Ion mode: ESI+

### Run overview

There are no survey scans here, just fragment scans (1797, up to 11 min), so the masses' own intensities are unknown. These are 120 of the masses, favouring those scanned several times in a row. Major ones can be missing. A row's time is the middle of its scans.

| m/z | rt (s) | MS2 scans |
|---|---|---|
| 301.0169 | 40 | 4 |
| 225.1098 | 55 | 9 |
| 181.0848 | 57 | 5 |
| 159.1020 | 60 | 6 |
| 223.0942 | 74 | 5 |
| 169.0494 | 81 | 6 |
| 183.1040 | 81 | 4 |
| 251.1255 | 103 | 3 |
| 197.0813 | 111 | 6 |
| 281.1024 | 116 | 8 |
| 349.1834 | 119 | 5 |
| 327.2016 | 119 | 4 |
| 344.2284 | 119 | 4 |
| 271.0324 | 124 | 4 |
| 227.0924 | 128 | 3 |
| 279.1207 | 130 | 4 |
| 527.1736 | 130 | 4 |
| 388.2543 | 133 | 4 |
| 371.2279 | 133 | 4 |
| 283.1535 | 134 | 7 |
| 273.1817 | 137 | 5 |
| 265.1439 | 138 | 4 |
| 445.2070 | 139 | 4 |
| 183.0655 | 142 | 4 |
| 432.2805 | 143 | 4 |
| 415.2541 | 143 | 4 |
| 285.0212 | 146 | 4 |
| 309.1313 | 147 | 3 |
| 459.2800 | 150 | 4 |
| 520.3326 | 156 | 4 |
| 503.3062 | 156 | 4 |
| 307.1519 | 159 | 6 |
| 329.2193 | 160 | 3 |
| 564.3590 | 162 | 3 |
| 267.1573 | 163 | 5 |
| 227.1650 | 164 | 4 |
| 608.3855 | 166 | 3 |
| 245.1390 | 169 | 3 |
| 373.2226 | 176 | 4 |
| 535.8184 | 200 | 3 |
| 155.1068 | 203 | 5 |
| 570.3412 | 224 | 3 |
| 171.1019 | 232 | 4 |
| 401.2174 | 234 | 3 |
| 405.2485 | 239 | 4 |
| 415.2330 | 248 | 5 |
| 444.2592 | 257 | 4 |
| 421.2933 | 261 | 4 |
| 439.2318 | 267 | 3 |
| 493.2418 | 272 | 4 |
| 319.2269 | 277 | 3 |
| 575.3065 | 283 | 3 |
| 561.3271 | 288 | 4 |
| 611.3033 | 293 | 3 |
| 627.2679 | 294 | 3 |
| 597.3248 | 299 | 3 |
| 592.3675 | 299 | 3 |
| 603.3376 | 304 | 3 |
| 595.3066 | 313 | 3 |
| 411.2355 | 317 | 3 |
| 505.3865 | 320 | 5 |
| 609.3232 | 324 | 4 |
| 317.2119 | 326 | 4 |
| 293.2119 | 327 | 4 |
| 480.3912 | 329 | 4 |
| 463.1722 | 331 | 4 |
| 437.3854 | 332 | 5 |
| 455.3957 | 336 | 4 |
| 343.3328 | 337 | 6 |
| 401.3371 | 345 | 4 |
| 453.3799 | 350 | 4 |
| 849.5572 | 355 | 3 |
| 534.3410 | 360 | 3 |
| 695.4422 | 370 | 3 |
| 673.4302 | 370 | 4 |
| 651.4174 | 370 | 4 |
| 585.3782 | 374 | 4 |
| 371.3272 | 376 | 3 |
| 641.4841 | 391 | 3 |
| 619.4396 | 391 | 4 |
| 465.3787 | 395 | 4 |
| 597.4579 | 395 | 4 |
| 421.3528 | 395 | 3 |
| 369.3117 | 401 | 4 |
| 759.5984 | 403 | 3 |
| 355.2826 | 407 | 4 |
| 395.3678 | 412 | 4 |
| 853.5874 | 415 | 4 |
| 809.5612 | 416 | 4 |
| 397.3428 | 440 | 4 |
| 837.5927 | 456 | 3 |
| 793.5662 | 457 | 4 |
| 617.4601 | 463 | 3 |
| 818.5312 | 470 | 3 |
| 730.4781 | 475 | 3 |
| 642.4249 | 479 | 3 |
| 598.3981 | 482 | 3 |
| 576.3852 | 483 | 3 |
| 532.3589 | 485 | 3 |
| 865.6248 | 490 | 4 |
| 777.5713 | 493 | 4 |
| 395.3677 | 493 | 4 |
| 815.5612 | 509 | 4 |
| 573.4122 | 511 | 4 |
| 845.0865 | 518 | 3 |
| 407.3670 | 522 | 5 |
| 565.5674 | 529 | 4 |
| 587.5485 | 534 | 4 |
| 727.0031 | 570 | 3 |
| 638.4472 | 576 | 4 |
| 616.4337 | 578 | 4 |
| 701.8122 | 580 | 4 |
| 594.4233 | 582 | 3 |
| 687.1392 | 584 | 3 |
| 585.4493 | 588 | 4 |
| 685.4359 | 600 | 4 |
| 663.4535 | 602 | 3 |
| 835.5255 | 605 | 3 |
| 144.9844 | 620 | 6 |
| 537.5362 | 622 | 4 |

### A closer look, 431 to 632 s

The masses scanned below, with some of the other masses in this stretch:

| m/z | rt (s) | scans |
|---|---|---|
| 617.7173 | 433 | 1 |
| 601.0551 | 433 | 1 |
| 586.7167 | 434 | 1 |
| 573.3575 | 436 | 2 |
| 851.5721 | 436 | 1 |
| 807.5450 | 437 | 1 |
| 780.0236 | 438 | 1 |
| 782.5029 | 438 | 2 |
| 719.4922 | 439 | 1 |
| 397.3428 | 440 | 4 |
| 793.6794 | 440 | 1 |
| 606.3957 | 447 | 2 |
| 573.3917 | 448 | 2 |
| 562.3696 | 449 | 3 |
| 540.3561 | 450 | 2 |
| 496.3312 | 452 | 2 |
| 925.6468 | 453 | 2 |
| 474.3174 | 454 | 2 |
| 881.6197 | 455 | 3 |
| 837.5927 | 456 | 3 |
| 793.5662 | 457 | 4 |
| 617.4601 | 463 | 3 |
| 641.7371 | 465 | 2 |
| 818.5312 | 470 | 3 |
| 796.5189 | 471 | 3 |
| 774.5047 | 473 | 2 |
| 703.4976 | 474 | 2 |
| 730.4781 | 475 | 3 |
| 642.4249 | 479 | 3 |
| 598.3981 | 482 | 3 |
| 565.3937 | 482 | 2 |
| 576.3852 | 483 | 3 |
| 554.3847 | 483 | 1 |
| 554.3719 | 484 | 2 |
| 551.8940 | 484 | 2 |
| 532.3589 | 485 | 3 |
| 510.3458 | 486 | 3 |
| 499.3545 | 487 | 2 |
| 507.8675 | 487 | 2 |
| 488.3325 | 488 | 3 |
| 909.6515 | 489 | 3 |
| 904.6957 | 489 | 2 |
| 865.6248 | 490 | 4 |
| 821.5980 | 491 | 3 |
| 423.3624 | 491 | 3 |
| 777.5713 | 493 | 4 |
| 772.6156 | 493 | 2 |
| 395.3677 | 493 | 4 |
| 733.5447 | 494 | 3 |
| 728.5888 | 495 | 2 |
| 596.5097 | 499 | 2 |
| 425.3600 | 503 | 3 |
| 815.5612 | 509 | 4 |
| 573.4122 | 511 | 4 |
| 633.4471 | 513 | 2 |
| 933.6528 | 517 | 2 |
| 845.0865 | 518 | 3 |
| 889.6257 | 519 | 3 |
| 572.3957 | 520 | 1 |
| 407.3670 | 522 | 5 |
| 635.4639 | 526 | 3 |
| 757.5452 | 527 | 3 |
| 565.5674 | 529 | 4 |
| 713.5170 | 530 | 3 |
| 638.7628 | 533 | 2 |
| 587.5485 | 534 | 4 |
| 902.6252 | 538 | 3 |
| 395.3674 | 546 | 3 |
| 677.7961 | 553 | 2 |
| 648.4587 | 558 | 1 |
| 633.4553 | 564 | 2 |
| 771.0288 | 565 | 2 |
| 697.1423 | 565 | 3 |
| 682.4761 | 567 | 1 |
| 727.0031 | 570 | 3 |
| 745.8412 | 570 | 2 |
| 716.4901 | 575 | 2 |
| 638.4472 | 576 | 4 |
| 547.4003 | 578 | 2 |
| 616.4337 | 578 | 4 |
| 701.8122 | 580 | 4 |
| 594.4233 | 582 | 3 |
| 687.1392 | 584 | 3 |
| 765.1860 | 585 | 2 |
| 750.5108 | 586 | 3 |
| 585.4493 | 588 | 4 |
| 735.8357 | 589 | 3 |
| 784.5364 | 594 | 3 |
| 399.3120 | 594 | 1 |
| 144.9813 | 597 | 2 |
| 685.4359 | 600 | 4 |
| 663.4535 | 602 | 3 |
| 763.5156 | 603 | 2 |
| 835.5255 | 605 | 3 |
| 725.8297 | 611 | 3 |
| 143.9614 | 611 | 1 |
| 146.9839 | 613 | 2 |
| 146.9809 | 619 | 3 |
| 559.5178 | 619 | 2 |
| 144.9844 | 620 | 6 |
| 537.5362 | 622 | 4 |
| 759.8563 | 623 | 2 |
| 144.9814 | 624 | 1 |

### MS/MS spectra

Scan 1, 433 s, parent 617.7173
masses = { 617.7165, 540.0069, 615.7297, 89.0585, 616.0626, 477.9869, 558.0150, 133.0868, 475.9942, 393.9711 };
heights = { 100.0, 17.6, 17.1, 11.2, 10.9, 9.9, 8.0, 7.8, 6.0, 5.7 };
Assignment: Reads as inorganic or metal-containing ion. This scan alone may not settle the call.

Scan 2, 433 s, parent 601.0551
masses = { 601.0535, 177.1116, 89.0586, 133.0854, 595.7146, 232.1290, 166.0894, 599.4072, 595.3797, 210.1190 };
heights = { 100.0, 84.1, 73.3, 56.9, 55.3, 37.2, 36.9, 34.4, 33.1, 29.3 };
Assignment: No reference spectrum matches. Formula: undetermined.

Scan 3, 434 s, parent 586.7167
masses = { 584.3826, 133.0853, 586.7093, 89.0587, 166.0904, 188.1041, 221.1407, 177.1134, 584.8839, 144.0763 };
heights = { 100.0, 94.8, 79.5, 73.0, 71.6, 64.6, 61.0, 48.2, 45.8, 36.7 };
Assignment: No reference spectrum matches. Formula: undetermined. Low-mass fragments fit 144.0763 C5H10N3O2+.

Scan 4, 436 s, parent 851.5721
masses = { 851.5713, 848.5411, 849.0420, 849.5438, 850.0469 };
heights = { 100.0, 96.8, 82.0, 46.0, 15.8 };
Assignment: Best ion formula, uncertain: C42H84NaO15+. Another ion of the same compound would help confirm this.

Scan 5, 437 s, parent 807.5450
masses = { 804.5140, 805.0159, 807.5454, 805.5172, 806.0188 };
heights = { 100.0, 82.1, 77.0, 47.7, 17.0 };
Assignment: Best ion formula, uncertain: C40H80NaO14+. Another ion of the same compound would help confirm this.

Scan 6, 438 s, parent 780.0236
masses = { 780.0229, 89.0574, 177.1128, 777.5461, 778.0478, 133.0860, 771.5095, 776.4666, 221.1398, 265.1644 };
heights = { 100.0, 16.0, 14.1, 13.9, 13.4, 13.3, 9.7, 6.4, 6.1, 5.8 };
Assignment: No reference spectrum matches. Formula: undetermined. Low-mass fragments fit 133.0860 C6H13O3+. Possible markers: 133.0860 (polyethylene glycol unit).

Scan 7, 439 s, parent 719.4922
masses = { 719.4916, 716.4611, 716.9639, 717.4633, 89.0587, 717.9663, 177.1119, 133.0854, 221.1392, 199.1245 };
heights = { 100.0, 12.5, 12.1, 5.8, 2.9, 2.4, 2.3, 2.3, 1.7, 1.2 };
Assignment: Best ion formula, uncertain: C36H72NaO12+.

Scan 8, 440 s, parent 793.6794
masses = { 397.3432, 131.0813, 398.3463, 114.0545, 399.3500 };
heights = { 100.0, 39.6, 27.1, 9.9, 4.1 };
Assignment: Possibly a dimer of the ion at 397.3432. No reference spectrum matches. Formula: undetermined. Low-mass fragments fit 131.0813 C5H11N2O2+, 114.0545 C5H8NO2+.

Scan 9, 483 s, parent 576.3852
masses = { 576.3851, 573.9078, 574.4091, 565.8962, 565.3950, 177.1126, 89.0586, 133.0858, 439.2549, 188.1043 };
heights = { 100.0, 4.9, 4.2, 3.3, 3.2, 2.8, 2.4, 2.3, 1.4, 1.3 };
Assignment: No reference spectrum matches. Formula: undetermined. Low-mass fragments fit 133.0858 C6H13O3+. Possible markers: 133.0858 (polyethylene glycol unit).

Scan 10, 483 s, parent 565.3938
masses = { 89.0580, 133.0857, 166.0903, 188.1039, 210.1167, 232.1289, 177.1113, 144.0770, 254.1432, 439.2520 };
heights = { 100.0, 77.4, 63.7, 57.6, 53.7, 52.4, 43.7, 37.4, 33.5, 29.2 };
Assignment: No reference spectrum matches. Formula: undetermined. Low-mass fragments fit 133.0857 C6H13O3+. Possible markers: 133.0857 (polyethylene glycol unit).

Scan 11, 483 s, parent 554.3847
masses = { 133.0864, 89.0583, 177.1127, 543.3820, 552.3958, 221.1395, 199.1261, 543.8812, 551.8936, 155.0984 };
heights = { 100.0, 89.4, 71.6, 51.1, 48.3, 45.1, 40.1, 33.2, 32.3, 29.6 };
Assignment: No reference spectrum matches. Formula: undetermined. Low-mass fragments fit 133.0864 C6H13O3+. Possible markers: 133.0864 (polyethylene glycol unit).

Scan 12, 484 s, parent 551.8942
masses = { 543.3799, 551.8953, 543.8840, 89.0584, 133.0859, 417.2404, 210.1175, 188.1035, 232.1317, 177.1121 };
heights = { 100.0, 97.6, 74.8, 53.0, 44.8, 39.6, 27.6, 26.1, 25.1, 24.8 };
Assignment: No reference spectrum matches. Formula: undetermined. Low-mass fragments fit 133.0859 C6H13O3+. Possible markers: 133.0859 (polyethylene glycol unit).

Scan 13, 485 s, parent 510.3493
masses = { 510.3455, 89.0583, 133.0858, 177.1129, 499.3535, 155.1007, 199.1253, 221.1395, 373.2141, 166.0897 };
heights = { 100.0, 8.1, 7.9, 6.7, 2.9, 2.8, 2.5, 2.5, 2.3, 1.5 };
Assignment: Best ion formula, uncertain: C25H54NO5P2+. This scan alone may not settle the call.

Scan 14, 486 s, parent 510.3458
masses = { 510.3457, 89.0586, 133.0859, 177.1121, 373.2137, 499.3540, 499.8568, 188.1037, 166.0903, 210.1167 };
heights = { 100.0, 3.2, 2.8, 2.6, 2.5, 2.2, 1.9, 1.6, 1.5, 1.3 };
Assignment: Best ion formula, uncertain: C25H54NO5P2+. This scan alone may not settle the call.

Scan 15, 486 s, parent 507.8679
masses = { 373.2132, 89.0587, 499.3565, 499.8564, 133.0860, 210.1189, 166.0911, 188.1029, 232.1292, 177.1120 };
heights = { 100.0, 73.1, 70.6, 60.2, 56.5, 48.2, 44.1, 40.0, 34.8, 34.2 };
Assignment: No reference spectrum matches. Formula: undetermined. Low-mass fragments fit 133.0860 C6H13O3+. Possible markers: 133.0860 (polyethylene glycol unit).

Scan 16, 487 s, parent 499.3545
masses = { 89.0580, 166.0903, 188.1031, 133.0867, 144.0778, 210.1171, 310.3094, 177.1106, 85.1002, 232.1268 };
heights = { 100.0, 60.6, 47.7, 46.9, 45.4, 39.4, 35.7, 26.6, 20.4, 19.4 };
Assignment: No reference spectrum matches. Formula: undetermined.

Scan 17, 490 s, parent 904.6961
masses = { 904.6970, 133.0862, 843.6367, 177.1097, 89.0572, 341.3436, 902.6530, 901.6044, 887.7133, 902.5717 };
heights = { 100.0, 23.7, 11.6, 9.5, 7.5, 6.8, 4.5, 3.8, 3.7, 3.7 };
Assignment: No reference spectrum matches. Formula: undetermined. Low-mass fragments fit 133.0862 C6H13O3+. Possible markers: 133.0862 (polyethylene glycol unit).

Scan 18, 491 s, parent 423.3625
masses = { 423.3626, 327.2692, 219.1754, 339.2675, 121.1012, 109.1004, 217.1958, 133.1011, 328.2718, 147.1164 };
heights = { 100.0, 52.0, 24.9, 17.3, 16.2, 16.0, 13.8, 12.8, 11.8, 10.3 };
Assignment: Likely formula C30H46O ([M+H]+, ion C30H47O+).
Annotated peaks:
  109.1004 C8H13+
  121.1012 C9H13+
  133.1011 C10H13+
  147.1164 C11H15+
  327.2692 C23H35O+
  339.2675 C24H35O+
  423.3626 precursor

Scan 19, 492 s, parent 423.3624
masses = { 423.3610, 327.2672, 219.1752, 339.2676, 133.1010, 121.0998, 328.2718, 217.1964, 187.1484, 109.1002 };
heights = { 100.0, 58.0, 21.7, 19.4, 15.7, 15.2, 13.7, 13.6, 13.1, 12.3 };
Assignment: Likely formula C30H46O ([M+H]+, ion C30H47O+).
Annotated peaks:
  109.1002 C8H13+
  133.1010 C10H13+
  187.1484 C14H19+
  327.2672 C23H35O+
  339.2676 C24H35O+
  423.3610 precursor

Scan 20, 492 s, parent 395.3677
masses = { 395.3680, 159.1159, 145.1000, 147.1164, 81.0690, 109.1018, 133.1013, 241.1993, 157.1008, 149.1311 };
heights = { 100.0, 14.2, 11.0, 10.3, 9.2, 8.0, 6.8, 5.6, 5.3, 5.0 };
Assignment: Ion formula C29H47+; adduct and structure open. This scan alone may not settle the call.
Annotated peaks:
  81.0690 C6H9+
  109.1018 C8H13+
  133.1013 C10H13+
  145.1000 C11H13+
  147.1164 C11H15+
  157.1008 C12H13+
  159.1159 C12H15+

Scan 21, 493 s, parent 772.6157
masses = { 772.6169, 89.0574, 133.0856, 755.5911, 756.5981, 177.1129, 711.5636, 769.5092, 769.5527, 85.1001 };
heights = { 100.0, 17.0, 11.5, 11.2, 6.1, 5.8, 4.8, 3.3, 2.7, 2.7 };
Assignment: Ion formula C40H86NO12+; adduct and structure open. This scan alone may not settle the call.

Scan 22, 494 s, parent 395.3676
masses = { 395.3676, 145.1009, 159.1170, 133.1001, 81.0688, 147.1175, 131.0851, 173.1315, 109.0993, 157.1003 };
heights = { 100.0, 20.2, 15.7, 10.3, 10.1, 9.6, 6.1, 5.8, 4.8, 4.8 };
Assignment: Best ion formula, uncertain: C29H47+.
Candidates, with the chance of each:
  Ikshusterol, CCC(CCC(C)C1CCC2C3C(O)C=C4CC(O)CCC4(C)C3CCC12C)C(C)C as [M+H-2H2O]+: 19%
  Stigmast-4-ene-3,6-diol, CCC(CCC(C)C1CCC2C3CC(O)C4=CC(O)CCC4(C)C3CCC12C)C(C)C as [M+H-2H2O]+: 4%
  CCC(CCC(C)C1CCC2C3C=CC4=CC=CCC4(C)C3CCC12C)C(C)C as [M+H]+: 4%
  not listed: 73%
Annotated peaks:
  81.0688 C6H9+
  131.0851 C10H11+
  133.1001 C10H13+
  145.1009 C11H13+
  147.1175 C11H15+
  157.1003 C12H13+
  159.1170 C12H15+
  173.1315 C13H17+
  395.3676 precursor

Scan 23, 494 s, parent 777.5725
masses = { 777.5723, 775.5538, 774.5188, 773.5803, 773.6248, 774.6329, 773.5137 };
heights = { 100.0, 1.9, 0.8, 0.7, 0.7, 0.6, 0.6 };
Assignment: Best ion formula, uncertain: C40H82NaO12+. Another ion of the same compound would help confirm this.

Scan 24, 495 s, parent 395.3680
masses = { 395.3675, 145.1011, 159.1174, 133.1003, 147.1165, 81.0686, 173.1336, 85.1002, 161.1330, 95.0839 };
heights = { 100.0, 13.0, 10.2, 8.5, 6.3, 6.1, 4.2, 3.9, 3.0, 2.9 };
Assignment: Ion formula C29H47+; adduct and structure open. This scan alone may not settle the call.
Annotated peaks:
  85.1002 C6H13+
  133.1003 C10H13+
  145.1011 C11H13+
  147.1165 C11H15+
  159.1174 C12H15+
  161.1330 C12H17+
  395.3675 precursor

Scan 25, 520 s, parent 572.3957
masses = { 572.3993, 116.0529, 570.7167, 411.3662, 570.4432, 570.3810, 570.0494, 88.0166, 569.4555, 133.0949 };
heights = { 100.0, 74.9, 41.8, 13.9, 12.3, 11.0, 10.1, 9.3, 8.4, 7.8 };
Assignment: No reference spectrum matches. Formula: undetermined.

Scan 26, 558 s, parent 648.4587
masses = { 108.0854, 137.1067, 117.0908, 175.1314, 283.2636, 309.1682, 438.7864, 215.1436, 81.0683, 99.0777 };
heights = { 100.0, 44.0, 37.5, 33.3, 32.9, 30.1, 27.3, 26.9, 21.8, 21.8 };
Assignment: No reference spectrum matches. Formula: undetermined. Low-mass fragments fit 137.1067 C8H13N2+, 117.0908 C6H13O2+.

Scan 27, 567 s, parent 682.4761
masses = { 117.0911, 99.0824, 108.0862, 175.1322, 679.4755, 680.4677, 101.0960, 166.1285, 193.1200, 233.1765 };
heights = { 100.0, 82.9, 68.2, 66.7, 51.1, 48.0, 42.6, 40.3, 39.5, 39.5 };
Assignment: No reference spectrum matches. Formula: undetermined. Low-mass fragments fit 117.0911 C6H13O2+, 101.0960 C6H13O+.

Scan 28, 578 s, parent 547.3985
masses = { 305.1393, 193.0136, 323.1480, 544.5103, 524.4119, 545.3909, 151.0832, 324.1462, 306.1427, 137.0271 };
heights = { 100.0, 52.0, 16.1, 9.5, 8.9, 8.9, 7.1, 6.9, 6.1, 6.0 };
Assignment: Likely formula C33H54O6 ([M+H]+, ion C33H55O6+).

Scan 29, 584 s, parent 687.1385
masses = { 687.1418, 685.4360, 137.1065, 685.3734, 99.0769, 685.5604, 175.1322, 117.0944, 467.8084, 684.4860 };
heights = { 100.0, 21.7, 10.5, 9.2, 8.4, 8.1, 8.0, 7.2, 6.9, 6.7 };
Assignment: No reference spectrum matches. Formula: undetermined. Low-mass fragments fit 137.1065 C8H13N2+.

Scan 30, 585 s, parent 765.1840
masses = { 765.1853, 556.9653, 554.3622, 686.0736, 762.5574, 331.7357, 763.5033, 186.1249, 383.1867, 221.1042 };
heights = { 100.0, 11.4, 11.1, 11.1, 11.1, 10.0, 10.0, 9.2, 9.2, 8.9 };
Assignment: Best ion formula, uncertain: C32H38NaO20+.

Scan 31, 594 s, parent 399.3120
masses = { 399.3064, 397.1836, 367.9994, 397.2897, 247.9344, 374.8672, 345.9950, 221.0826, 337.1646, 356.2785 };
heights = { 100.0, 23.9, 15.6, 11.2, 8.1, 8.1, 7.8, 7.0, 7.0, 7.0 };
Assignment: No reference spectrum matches. Formula: undetermined.

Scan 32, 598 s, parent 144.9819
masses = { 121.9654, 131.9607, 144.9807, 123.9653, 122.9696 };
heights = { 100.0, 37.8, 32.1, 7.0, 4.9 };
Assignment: Reads as inorganic or metal-containing ion.

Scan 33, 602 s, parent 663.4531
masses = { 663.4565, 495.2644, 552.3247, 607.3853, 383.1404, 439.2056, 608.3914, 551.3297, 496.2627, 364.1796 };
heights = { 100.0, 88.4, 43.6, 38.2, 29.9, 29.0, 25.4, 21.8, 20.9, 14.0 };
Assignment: Tentatively Tris(2,4-di-tert-butylphenyl)phosphate, CC(C)(C)c1ccc(OP(=O)(Oc2ccc(C(C)(C)C)cc2C(C)(C)C)Oc2ccc(C(C)(C)C)cc2C(C)(C)C)c(C(C)(C)C)c1 or a related isomer (C42H63O4P, [M+H]+).

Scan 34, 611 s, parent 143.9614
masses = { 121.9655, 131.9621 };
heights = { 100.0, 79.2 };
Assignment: Reads as iron adduct ion (FeC2H4N2O2+). This scan alone may not settle the call.

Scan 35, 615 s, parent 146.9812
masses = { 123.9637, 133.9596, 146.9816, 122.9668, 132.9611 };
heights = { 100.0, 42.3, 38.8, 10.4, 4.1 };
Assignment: Reads as inorganic or metal-containing ion.

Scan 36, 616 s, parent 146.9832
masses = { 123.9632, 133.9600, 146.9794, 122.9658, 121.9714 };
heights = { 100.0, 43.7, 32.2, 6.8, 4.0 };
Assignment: Reads as inorganic or metal-containing ion.

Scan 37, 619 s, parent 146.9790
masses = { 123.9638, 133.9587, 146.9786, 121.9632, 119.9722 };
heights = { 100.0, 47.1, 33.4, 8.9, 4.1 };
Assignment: Reads as inorganic or metal-containing ion.

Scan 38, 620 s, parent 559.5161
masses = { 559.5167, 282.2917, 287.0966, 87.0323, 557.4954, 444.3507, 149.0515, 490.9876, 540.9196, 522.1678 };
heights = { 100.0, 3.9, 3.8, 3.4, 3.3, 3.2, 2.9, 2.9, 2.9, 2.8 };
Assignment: Best ion formula, uncertain: C34H68N2NaO2+. Another ion of the same compound would help confirm this.

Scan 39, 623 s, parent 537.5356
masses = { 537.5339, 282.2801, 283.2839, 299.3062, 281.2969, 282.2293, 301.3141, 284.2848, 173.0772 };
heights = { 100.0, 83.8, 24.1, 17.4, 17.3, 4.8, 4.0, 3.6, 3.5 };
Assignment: Ion formula C34H69N2O2+; adduct and structure open. This scan alone may not settle the call.

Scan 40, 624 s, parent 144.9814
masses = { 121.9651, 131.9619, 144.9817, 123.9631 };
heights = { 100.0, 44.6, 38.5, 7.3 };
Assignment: Reads as inorganic or metal-containing ion.

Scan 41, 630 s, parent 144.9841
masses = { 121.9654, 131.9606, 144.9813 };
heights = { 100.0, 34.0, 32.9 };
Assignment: Reads as inorganic or metal-containing ion. This scan alone may not settle the call.

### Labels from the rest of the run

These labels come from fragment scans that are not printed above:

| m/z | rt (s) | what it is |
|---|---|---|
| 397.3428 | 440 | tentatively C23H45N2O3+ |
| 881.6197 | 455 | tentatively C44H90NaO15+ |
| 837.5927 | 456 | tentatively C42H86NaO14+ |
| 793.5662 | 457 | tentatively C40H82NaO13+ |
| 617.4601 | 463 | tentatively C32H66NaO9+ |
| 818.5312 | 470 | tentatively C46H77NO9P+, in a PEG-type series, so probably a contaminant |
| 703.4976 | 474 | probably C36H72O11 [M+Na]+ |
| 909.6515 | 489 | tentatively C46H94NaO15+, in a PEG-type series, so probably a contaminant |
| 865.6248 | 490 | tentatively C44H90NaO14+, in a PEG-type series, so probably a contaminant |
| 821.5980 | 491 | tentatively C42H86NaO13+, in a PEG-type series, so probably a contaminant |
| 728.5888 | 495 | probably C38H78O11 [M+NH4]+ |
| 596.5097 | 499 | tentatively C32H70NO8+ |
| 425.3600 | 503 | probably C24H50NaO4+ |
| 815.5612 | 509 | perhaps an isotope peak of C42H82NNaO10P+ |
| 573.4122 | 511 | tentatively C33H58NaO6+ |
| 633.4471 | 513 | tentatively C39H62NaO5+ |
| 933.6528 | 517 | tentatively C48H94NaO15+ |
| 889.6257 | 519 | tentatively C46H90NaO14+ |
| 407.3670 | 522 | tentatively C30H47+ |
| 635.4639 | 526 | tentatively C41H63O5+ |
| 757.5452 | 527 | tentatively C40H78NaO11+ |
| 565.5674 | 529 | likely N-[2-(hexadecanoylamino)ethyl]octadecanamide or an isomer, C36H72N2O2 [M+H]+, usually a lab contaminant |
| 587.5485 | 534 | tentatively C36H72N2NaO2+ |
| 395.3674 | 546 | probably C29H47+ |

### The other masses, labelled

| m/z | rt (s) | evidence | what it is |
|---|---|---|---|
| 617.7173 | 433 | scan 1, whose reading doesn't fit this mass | unknown |
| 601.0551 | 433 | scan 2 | unknown |
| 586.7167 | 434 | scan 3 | unknown |
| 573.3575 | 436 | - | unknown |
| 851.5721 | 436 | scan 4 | tentatively C42H84NaO15+ |
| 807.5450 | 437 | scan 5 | tentatively C40H80NaO14+ |
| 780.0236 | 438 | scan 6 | unknown |
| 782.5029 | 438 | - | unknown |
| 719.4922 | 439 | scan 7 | tentatively C36H72NaO12+ |
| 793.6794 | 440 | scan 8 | unknown |
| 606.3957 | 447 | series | probably an ethoxylated polymer, one of a series 44.026 Da apart in neutral mass |
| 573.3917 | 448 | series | probably an ethoxylated polymer, one of a series 44.026 Da apart in neutral mass |
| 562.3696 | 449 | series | probably an ethoxylated polymer, one of a series 44.026 Da apart in neutral mass |
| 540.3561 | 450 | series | probably an ethoxylated polymer, one of a series 44.026 Da apart in neutral mass |
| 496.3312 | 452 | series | probably an ethoxylated polymer, one of a series 44.026 Da apart in neutral mass |
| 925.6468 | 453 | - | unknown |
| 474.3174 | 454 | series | probably an ethoxylated polymer, one of a series 44.026 Da apart in neutral mass |
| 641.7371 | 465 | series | probably an ethoxylated polymer, one of a series 44.026 Da apart in neutral mass |
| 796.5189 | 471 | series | probably an ethoxylated polymer, one of a series 44.026 Da apart in neutral mass |
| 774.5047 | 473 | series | probably an ethoxylated polymer, one of a series 44.026 Da apart in neutral mass |
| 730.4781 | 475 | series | probably an ethoxylated polymer, one of a series 44.026 Da apart in neutral mass |
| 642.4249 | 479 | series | probably an ethoxylated polymer, one of a series 44.026 Da apart in neutral mass |
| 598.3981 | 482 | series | probably an ethoxylated polymer, one of a series 44.026 Da apart in neutral mass |
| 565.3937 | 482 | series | probably an ethoxylated polymer, one of a series 44.026 Da apart in neutral mass |
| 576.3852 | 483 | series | probably an ethoxylated polymer, one of a series 44.026 Da apart in neutral mass |
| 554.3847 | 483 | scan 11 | unknown |
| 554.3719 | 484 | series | probably an ethoxylated polymer, one of a series 44.026 Da apart in neutral mass |
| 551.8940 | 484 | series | probably an ethoxylated polymer, one of a series 44.026 Da apart in neutral mass |
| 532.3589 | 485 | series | probably an ethoxylated polymer, one of a series 44.026 Da apart in neutral mass |
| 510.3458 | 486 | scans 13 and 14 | tentatively C25H54NO5P2+, in a PEG-type series, so probably a contaminant |
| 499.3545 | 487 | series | probably an ethoxylated polymer, one of a series 44.026 Da apart in neutral mass |
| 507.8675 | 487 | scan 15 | unknown |
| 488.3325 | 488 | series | probably an ethoxylated polymer, one of a series 44.026 Da apart in neutral mass |
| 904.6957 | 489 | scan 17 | unknown |
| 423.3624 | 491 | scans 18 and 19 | probably C30H46O [M+H]+ |
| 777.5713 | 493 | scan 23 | tentatively C40H82NaO12+, in a PEG-type series, so probably a contaminant |
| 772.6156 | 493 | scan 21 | probably C40H86NO12+ |
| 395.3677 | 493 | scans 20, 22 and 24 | probably C29H47+ |
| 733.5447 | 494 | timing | probably [M+Na]+ of the molecule that gives 728.5888 (C38H78O11) |
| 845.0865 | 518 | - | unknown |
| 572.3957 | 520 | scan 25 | unknown |
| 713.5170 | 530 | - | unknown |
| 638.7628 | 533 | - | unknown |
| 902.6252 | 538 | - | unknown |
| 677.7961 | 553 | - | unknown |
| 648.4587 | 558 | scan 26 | unknown |
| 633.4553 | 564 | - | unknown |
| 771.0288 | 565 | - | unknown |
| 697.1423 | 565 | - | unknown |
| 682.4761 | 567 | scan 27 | unknown |
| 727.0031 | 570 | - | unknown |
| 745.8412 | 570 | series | probably an ethoxylated polymer, one of a series 44.026 Da apart in neutral mass |
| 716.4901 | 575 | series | probably an ethoxylated polymer, one of a series 44.026 Da apart in neutral mass |
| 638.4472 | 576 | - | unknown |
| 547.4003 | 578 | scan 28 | probably C33H54O6 [M+H]+ |
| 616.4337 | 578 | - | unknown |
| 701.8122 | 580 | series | probably an ethoxylated polymer, one of a series 44.026 Da apart in neutral mass |
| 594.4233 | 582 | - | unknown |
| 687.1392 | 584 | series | probably an ethoxylated polymer, one of a series 44.026 Da apart in neutral mass |
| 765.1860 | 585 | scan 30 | tentatively C32H38NaO20+ |
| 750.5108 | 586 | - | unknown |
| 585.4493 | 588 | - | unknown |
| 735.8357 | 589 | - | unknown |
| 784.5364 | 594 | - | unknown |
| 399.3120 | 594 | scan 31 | unknown |
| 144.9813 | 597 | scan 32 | probably an inorganic or metal-containing ion |
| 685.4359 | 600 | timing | probably [M+Na]+ of the molecule that gives 663.4535 (tentatively Tris(2,4-di-tert-butylphenyl)phosphate or an isomer), usually a lab contaminant |
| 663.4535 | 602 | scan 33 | tentatively Tris(2,4-di-tert-butylphenyl)phosphate or an isomer, C42H63O4P [M+H]+, usually a lab contaminant |
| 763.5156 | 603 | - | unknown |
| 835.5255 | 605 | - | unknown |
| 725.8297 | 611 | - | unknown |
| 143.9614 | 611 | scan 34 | probably an iron adduct ion |
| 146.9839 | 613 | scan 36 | probably an inorganic or metal-containing ion |
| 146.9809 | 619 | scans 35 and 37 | probably an inorganic or metal-containing ion |
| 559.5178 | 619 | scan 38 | tentatively C34H68N2NaO2+ |
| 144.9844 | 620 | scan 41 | probably an inorganic or metal-containing ion |
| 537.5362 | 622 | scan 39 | probably C34H69N2O2+ |
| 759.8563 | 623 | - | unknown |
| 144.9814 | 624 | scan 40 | probably an inorganic or metal-containing ion |

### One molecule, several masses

- At 495 s, 2 masses probably come from one molecule, C38H78O11: 728.5888 [M+NH4]+ and 733.5447 [M+Na]+.
- At 602 s, 2 masses probably come from one molecule, tentatively Tris(2,4-di-tert-butylphenyl)phosphate or an isomer (C42H63O4P), usually a lab contaminant: 663.4535 [M+H]+ and 685.4359 [M+Na]+.